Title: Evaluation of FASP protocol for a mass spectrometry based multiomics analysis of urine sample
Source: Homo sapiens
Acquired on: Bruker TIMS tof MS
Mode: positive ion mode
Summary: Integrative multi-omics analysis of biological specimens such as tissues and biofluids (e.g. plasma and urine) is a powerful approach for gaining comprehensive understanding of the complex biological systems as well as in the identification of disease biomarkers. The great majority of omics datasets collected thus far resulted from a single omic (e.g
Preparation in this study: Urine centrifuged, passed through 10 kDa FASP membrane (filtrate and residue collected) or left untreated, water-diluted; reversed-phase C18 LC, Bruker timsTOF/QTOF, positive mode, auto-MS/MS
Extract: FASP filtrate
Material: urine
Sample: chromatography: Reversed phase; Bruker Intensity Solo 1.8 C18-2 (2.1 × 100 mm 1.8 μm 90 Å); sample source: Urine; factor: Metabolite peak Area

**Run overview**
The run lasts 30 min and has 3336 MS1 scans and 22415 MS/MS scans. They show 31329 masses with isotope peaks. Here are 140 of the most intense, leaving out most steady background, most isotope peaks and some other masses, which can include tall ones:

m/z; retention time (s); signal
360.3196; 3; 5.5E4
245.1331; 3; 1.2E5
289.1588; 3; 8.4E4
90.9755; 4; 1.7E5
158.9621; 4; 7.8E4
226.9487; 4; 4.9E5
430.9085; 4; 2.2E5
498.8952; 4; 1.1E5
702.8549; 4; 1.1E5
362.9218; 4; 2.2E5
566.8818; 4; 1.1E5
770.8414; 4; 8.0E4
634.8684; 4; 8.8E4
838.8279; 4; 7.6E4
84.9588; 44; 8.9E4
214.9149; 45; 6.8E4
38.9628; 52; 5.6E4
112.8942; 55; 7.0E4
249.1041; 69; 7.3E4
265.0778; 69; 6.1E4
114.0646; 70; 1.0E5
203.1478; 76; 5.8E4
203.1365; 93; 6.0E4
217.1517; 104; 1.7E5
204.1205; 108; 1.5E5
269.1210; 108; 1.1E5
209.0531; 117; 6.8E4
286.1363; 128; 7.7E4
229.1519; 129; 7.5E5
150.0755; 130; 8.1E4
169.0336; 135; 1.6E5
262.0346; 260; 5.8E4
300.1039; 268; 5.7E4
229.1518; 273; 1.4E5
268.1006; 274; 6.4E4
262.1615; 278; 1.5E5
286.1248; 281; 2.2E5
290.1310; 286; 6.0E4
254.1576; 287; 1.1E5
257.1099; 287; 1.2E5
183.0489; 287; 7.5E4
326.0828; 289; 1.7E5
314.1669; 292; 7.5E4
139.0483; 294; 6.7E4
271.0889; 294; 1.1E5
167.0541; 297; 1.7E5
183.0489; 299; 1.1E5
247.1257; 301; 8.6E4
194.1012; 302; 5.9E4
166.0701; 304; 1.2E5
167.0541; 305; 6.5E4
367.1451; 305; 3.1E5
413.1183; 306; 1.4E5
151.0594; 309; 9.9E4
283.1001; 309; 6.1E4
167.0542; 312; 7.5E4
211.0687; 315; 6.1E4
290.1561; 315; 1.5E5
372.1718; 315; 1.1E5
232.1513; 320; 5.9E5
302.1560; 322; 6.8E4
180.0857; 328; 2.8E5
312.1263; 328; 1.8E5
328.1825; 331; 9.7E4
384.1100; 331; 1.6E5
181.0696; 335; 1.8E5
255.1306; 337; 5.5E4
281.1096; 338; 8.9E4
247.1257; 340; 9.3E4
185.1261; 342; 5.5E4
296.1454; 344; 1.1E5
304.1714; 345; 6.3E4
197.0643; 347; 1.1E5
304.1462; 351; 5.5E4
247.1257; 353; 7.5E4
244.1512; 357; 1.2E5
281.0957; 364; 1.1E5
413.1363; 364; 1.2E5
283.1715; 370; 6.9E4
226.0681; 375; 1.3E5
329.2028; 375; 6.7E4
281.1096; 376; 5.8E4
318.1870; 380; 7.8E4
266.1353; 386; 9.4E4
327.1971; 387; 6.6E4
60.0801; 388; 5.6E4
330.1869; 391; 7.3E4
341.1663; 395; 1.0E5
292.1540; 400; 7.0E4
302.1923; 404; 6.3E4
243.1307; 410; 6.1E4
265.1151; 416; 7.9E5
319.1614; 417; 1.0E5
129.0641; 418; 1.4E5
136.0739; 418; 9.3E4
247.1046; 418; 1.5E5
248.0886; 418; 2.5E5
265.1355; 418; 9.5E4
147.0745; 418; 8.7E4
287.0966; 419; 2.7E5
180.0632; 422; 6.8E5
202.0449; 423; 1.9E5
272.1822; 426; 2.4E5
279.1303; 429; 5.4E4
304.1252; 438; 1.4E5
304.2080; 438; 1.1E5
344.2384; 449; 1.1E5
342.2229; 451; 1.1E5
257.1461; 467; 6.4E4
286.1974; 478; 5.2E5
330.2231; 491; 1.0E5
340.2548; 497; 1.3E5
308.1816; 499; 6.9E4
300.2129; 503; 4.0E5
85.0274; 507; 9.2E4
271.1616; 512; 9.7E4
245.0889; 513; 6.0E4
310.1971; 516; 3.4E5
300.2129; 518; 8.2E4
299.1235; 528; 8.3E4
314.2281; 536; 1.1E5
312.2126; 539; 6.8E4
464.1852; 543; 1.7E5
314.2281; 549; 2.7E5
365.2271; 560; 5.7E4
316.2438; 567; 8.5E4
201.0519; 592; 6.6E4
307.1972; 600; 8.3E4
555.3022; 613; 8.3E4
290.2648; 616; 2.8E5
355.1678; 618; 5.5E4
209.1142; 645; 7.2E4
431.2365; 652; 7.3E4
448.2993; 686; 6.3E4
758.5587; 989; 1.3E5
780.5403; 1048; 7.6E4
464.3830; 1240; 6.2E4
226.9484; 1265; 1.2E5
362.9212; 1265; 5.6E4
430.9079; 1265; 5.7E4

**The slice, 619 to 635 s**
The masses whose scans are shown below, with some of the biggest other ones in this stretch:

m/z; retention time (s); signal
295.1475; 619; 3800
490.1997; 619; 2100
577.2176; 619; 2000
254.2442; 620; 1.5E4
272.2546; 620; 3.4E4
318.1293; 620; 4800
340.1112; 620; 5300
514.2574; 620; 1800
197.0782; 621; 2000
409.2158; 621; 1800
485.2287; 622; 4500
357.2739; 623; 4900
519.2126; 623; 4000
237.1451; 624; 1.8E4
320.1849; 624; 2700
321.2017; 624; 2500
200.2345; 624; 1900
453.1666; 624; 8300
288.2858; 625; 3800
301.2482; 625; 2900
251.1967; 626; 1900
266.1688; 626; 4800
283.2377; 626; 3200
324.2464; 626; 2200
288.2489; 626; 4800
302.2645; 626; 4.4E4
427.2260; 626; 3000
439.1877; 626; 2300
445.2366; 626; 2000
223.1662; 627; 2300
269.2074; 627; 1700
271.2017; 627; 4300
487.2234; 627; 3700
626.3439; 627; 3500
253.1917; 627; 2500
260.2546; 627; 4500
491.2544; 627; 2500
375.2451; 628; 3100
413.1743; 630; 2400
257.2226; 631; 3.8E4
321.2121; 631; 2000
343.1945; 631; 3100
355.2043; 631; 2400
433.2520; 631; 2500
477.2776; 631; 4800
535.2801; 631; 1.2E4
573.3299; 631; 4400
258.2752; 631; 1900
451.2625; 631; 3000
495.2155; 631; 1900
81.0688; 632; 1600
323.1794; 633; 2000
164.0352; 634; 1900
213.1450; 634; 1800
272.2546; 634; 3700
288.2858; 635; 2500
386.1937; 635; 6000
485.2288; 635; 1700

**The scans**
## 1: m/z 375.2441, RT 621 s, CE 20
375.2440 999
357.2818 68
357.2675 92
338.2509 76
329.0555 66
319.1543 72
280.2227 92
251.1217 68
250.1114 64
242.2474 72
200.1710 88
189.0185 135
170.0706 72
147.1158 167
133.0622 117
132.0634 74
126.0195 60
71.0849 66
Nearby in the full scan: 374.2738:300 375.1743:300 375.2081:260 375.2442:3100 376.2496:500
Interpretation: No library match. Formula: undetermined. Fragments with one fitting formula: 132.0634 C5H10NO3+, 71.0849 C5H11+.

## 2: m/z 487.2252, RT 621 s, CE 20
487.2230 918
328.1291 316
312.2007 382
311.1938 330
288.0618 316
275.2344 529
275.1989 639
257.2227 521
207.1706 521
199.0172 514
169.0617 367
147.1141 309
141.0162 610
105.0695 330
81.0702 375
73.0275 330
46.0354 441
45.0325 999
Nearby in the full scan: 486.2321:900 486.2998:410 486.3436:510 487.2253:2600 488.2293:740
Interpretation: Ion formula probably C25H36NaO8+. This scan alone may not settle the call.
Peak assignments: 45.0325 = C2H5O+; 73.0275 = C3H5O2+; 81.0702 = C6H9+; 105.0695 = C8H9+; 169.0617 = C10H10NaO+; 207.1706 = C12H24NaO+; 311.1938 = C19H28NaO2+; 487.2230 = C25H36NaO8+ (precursor)

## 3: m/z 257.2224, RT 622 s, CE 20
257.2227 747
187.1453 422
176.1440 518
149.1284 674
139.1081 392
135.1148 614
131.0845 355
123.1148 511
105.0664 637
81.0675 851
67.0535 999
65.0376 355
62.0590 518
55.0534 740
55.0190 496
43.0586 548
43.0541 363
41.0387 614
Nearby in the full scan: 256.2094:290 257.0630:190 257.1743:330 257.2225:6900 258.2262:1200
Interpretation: Ion formula probably C19H29+. This scan alone may not settle the call.

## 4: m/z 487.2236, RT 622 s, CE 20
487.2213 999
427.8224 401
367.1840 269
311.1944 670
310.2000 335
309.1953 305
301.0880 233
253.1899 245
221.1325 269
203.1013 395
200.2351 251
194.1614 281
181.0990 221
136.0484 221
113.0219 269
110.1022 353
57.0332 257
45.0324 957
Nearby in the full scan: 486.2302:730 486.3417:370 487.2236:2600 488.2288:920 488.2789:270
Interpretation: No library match. Formula: undetermined. Mass differences fit C6H8O6 to 311.1944. Fragments with one fitting formula: 57.0332 C3H5O+, 45.0324 C2H5O+.

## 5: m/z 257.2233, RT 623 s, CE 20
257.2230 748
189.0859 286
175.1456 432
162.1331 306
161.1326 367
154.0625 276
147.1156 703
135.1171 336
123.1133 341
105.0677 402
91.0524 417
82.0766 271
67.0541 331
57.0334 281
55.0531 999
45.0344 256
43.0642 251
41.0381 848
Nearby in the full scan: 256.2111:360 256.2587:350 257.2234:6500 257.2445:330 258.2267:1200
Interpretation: Ion formula probably C19H29+. This scan alone may not settle the call.
Peak assignments: 41.0381 = C3H5+; 55.0531 = C4H7+; 67.0541 = C5H7+; 91.0524 = C7H7+; 105.0677 = C8H9+; 135.1171 = C10H15+; 147.1156 = C11H15+; 161.1326 = C12H17+ (loss of C7H12); 175.1456 = C13H19+ (loss of C6H10); 257.2230 = C19H29+ (precursor)

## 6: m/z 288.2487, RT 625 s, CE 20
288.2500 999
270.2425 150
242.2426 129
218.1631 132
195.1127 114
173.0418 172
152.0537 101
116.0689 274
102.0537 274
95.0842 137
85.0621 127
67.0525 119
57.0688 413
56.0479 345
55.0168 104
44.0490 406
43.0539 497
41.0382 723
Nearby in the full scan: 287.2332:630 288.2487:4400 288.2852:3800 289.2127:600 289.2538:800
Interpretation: Ion formula probably C16H34NO3+. This scan alone may not settle the call. The spectrum may be mixed.
Peak assignments: 41.0382 = C3H5+; 43.0539 = C3H7+; 44.0490 = C2H6N+; 55.0168 = C3H3O+; 56.0479 = C3H6N+; 57.0688 = C4H9+; 67.0525 = C5H7+; 95.0842 = C7H11+; 102.0537 = C4H8NO2+; 116.0689 = C5H10NO2+; 270.2425 = C16H32NO2+ (loss of H2O); 288.2500 = C16H34NO3+ (precursor)

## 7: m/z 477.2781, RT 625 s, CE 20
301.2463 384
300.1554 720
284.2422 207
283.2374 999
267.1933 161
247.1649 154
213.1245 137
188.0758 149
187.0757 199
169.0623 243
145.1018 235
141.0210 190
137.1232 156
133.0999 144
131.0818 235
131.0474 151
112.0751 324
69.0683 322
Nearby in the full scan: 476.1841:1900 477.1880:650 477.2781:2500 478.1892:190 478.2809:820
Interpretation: Ion formula probably C27H41O7+. This scan alone may not settle the call.
Peak assignments: 69.0683 = C5H9+; 131.0474 = C9H7O+; 133.0999 = C10H13+; 145.1018 = C11H13+; 169.0623 = C12H9O+; 187.0757 = C12H11O2+; 213.1245 = C15H17O+; 267.1933 = C16H27O3+; 283.2374 = C21H31+

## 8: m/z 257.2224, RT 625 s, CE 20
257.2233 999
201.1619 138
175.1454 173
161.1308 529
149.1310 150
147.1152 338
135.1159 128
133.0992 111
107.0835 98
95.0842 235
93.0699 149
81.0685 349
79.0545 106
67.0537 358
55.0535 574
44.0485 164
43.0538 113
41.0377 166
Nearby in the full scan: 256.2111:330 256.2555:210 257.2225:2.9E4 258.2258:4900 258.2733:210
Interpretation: Ion formula probably C19H29+.
Peak assignments: 41.0377 = C3H5+; 43.0538 = C3H7+; 55.0535 = C4H7+; 67.0537 = C5H7+; 79.0545 = C6H7+; 81.0685 = C6H9+; 93.0699 = C7H9+; 95.0842 = C7H11+; 107.0835 = C8H11+; 133.0992 = C10H13+; 135.1159 = C10H15+; 147.1152 = C11H15+; 149.1310 = C11H17+; 161.1308 = C12H17+ (loss of C7H12); 175.1454 = C13H19+ (loss of C6H10); 201.1619 = C15H21+ (loss of C4H8); 257.2233 = C19H29+ (precursor)

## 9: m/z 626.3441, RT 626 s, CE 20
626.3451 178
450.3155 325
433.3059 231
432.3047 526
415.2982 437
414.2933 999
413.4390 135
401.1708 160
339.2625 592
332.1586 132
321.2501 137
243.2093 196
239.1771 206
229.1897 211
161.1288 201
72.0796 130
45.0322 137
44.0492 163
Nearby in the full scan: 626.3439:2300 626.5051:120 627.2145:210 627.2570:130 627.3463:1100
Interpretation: Ion C32H52NO11+, likely [M+H]+ of C32H51NO11; structure open. This scan alone may not settle the call.
Peak assignments: 44.0492 = C2H6N+; 45.0322 = C2H5O+; 72.0796 = C4H10N+; 239.1771 = C18H23+; 243.2093 = C18H27+; 339.2625 = C24H35O+; 450.3155 = C26H44NO5+; 626.3451 = C32H52NO11+ (precursor)
Structure candidates for C32H51NO11 [M+H]+, most likely first: Glycochenodeoxycholic acid 3-glucuronide, CC(CCC(=O)NCC(=O)O)C1CCC2C3C(O)CC4CC(OC5OC(C(=O)O)C(O)C(O)C5O)CCC4(C)C3CCC12C 23%; something else 77%

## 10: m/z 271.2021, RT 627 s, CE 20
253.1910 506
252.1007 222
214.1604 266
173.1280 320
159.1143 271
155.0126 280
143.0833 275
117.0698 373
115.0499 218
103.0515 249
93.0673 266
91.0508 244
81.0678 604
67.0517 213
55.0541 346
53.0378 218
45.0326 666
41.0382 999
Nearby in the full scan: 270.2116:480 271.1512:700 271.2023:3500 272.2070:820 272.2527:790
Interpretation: Ion formula probably C19H27O+.
Peak assignments: 41.0382 = C3H5+; 45.0326 = C2H5O+; 53.0378 = C4H5+; 55.0541 = C4H7+; 81.0678 = C6H9+; 117.0698 = C9H9+; 143.0833 = C11H11+; 159.1143 = C12H15+; 253.1910 = C19H25+ (loss of H2O)

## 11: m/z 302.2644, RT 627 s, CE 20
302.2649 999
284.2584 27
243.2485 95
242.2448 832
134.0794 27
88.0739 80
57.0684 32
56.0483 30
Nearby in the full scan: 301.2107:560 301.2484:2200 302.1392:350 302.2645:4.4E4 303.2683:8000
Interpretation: [M+H]+ of C17H35NO3; a weak lead is 3-[dodecyl(2-hydroxyethyl)amino]propanoic acid, CCCCCCCCCCCCN(CCO)CCC(=O)O or something close to it.
Peak assignments: 88.0739 = C4H10NO+; 242.2448 = C15H32NO+ (loss of C2H4O2); 302.2649 = C17H36NO3+ (precursor)

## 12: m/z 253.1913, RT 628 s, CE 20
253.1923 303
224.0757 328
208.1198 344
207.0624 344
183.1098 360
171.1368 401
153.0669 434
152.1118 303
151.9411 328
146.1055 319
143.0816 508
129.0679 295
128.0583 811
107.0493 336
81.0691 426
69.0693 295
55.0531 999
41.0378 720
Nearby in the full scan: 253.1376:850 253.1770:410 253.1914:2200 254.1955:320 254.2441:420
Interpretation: Appears at about the same time as scan 10, which has this ion among its fragments, so it may be a piece formed before the scan. Without that clue: Ion formula probably C19H25+. This scan alone may not settle the call. Some main peaks are unassigned, so the spectrum may be mixed.

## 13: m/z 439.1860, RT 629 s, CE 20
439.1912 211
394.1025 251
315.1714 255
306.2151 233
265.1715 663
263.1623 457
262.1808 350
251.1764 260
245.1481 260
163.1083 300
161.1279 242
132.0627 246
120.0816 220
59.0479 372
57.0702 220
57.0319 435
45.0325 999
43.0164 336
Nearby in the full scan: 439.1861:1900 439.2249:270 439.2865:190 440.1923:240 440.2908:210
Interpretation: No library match. Formula: undetermined. Fragments with one fitting formula: 59.0479 C3H7O+, 57.0702 C4H9+, 57.0319 C3H5O+, 45.0325 C2H5O+, 43.0164 C2H3O+.

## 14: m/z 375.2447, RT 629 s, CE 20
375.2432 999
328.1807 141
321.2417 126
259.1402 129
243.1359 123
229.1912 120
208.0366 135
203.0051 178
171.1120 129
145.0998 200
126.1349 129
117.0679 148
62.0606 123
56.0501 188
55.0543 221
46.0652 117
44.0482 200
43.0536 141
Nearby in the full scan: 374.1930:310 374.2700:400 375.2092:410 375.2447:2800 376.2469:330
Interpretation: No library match. Formula: undetermined. Fragments with one fitting formula: 62.0606 C2H8NO+, 56.0501 C3H6N+, 55.0543 C4H7+, 46.0652 C2H8N+, 44.0482 C2H6N+, 43.0536 C3H7+.

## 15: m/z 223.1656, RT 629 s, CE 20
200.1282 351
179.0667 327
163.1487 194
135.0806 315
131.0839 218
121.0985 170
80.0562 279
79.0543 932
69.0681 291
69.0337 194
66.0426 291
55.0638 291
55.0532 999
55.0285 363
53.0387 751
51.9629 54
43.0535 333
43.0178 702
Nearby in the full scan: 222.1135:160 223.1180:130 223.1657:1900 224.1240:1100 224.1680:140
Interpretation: Ion formula probably C14H23O2+. This scan alone may not settle the call.
Peak assignments: 43.0178 = C2H3O+; 43.0535 = C3H7+; 53.0387 = C4H5+; 55.0532 = C4H7+; 69.0337 = C4H5O+; 69.0681 = C5H9+; 79.0543 = C6H7+; 135.0806 = C9H11O+ (loss of C5H12O); 163.1487 = C12H19+ (loss of C2H4O2)

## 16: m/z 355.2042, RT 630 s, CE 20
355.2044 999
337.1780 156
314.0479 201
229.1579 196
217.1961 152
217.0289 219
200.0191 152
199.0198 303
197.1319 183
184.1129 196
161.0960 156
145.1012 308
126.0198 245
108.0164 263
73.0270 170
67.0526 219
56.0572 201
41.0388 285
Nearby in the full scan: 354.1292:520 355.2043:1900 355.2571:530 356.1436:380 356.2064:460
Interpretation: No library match. Formula: undetermined. Fragments with one fitting formula: 73.0270 C3H5O2+, 41.0388 C3H5+.

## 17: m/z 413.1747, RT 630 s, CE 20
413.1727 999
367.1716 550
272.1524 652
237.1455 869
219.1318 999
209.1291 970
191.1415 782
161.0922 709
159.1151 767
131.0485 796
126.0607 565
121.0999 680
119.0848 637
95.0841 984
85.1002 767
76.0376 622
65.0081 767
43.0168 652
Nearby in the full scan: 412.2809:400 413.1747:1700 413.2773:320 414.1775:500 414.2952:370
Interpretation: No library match. Formula: undetermined. Mass differences fit CH2O2 to 367.1716, C6H8O6 to 237.1455. Fragments with one fitting formula: 85.1002 C6H13+, 76.0376 C2H6NO2+, 43.0168 C2H3O+.

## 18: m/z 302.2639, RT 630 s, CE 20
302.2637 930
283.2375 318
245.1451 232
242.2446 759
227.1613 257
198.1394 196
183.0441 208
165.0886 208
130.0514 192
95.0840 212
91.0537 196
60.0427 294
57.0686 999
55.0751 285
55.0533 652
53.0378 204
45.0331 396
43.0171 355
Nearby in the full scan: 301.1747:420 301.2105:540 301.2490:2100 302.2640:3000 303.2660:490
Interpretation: [M+H]+ of C17H35NO3; a weak lead is 3-[dodecyl(2-hydroxyethyl)amino]propanoic acid, CCCCCCCCCCCCN(CCO)CCC(=O)O or something close to it. This scan alone may not settle the call.
Peak assignments: 43.0171 = C2H3O+; 45.0331 = C2H5O+; 53.0378 = C4H5+; 55.0533 = C4H7+; 57.0686 = C4H9+; 60.0427 = C2H6NO+; 91.0537 = C7H7+; 95.0840 = C7H11+; 242.2446 = C15H32NO+ (loss of C2H4O2)

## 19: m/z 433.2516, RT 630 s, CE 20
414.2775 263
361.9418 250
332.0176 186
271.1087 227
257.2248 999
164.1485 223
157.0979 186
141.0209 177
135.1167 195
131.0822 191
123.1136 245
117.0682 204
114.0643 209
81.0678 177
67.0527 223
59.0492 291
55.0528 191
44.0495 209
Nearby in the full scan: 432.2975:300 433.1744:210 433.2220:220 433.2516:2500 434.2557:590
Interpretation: Ion formula probably C25H37O6+. This scan alone may not settle the call. Some main peaks are unassigned, so the spectrum may be mixed.

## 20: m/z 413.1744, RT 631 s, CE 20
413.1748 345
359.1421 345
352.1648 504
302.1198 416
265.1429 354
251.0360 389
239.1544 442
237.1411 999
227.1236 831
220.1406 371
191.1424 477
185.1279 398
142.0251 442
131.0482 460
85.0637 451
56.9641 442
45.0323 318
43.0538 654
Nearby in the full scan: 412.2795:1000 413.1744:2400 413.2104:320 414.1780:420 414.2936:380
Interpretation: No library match. Formula: undetermined. Mass differences fit 3 H2O to 359.1421, C6H8O6 to 237.1411. Fragments with one fitting formula: 45.0323 C2H5O+, 43.0538 C3H7+.

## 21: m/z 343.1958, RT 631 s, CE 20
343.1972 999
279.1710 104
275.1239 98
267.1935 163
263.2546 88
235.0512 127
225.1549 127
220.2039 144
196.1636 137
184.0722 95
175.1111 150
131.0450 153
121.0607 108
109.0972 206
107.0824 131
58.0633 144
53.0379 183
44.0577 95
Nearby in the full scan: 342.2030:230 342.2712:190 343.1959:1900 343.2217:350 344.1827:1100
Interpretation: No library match. Formula: undetermined. Fragments with one fitting formula: 58.0633 C3H8N+.

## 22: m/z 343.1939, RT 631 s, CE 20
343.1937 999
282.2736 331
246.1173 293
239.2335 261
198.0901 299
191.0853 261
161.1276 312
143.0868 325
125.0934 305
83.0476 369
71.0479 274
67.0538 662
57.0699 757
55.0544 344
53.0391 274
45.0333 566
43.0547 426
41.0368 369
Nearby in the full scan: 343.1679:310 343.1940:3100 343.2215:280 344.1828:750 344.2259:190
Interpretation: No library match. Formula: undetermined. Fragments with one fitting formula: 57.0699 C4H9+, 55.0544 C4H7+, 53.0391 C4H5+, 45.0333 C2H5O+, 43.0547 C3H7+, 41.0368 C3H5+.

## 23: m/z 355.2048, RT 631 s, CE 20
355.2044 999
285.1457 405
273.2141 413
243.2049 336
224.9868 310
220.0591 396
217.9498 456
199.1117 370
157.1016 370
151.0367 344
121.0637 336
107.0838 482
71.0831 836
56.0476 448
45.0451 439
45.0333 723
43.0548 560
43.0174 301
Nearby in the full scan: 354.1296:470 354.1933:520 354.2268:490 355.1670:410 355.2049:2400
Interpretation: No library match. Formula: undetermined. Fragments with one fitting formula: 56.0476 C3H6N+, 45.0333 C2H5O+, 43.0548 C3H7+, 43.0174 C2H3O+.

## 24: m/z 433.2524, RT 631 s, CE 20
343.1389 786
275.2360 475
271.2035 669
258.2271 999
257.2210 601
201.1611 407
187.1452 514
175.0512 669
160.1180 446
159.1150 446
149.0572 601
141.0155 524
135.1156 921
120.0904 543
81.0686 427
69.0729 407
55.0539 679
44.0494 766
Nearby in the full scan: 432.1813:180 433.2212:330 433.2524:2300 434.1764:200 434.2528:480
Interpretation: Ion formula probably C25H37O6+. This scan alone may not settle the call. Some main peaks are unassigned, so the spectrum may be mixed.

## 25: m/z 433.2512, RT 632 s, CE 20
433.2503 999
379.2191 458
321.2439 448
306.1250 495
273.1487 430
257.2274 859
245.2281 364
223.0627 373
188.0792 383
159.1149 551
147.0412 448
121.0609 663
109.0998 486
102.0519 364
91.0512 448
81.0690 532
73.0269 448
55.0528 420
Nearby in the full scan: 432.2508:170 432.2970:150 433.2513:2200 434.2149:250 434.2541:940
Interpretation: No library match. Formula: undetermined. Mass differences fit 3 H2O to 379.2191. Fragments with one fitting formula: 73.0269 C3H5O2+, 55.0528 C4H7+.

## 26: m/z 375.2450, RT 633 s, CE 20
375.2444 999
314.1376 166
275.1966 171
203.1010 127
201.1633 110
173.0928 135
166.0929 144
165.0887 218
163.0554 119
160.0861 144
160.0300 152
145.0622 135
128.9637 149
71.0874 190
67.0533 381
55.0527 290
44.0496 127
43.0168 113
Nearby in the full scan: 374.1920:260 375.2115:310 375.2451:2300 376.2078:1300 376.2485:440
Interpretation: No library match. Formula candidates: C18H35N2O6+ 0.15. Fragments with one fitting formula: 55.0527 C4H7+, 44.0496 C2H6N+, 43.0168 C2H3O+.

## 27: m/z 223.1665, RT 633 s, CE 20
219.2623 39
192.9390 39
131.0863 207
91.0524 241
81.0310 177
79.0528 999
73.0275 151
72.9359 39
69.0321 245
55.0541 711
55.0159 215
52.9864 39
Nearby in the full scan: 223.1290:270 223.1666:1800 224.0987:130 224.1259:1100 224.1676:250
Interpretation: Ion formula probably C14H23O2+. This scan alone may not settle the call.
Peak assignments: 55.0159 = C3H3O+; 55.0541 = C4H7+; 69.0321 = C4H5O+; 73.0275 = C3H5O2+; 79.0528 = C6H7+; 91.0524 = C7H7+

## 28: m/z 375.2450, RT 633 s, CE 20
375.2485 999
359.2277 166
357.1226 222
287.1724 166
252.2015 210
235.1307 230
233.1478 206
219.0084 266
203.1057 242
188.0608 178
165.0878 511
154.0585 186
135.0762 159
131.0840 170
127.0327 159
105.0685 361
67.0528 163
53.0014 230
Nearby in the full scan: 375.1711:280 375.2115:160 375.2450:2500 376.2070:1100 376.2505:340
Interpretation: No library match. Formula: undetermined.

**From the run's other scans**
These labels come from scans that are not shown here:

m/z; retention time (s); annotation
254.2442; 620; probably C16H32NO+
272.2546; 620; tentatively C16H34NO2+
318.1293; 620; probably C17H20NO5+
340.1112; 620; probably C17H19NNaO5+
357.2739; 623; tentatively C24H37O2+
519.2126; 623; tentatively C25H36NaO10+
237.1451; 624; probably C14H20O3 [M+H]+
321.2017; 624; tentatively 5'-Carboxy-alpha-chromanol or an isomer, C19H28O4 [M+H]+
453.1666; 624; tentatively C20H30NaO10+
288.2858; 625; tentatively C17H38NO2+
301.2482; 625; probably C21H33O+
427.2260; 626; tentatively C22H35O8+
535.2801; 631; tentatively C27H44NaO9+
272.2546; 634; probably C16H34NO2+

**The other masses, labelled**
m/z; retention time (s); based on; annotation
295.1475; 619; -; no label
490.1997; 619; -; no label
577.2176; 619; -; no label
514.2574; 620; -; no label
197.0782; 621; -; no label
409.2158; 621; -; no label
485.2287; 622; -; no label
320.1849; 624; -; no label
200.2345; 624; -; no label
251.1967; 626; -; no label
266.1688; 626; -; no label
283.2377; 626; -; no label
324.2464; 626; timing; probably [M+Na]+ of the molecule that gives 302.2645 (C17H35NO3), usually a lab contaminant
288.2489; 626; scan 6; tentatively C16H34NO3+ (the spectrum may be mixed)
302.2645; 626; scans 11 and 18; tentatively 3-[dodecyl(2-hydroxyethyl)amino]propanoic acid or an isomer, C17H35NO3 [M+H]+, usually a lab contaminant
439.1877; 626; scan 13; no label
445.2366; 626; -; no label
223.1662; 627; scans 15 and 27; tentatively C14H23O2+
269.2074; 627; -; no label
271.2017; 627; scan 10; tentatively C19H27O+
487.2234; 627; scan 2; tentatively C25H36NaO8+
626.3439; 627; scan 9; probably C32H51NO11 [M+H]+
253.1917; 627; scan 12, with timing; C19H25+, probably an in-source fragment of the molecule that gives 271.2017 (tentatively C19H27O+)
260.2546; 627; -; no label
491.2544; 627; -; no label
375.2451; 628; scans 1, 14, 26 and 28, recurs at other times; no label (perhaps background, or a peak's tail)
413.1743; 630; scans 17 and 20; no label
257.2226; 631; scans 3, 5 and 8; tentatively C19H29+
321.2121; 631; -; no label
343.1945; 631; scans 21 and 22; no label
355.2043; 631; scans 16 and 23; no label
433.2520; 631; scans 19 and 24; tentatively C25H37O6+ (the spectrum may be mixed)
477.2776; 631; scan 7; tentatively C27H41O7+
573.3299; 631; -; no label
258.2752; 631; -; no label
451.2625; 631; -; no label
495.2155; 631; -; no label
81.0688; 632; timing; probably an in-source fragment of the molecule that gives 257.2226 (tentatively C19H29+)
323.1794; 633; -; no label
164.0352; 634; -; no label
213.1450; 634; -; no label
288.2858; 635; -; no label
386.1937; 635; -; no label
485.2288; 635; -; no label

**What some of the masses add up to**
- At 626 s, 2 masses probably come from one molecule, tentatively 3-[dodecyl(2-hydroxyethyl)amino]propanoic acid or an isomer (C17H35NO3), usually a lab contaminant: 302.2645 [M+H]+ and 324.2464 [M+Na]+.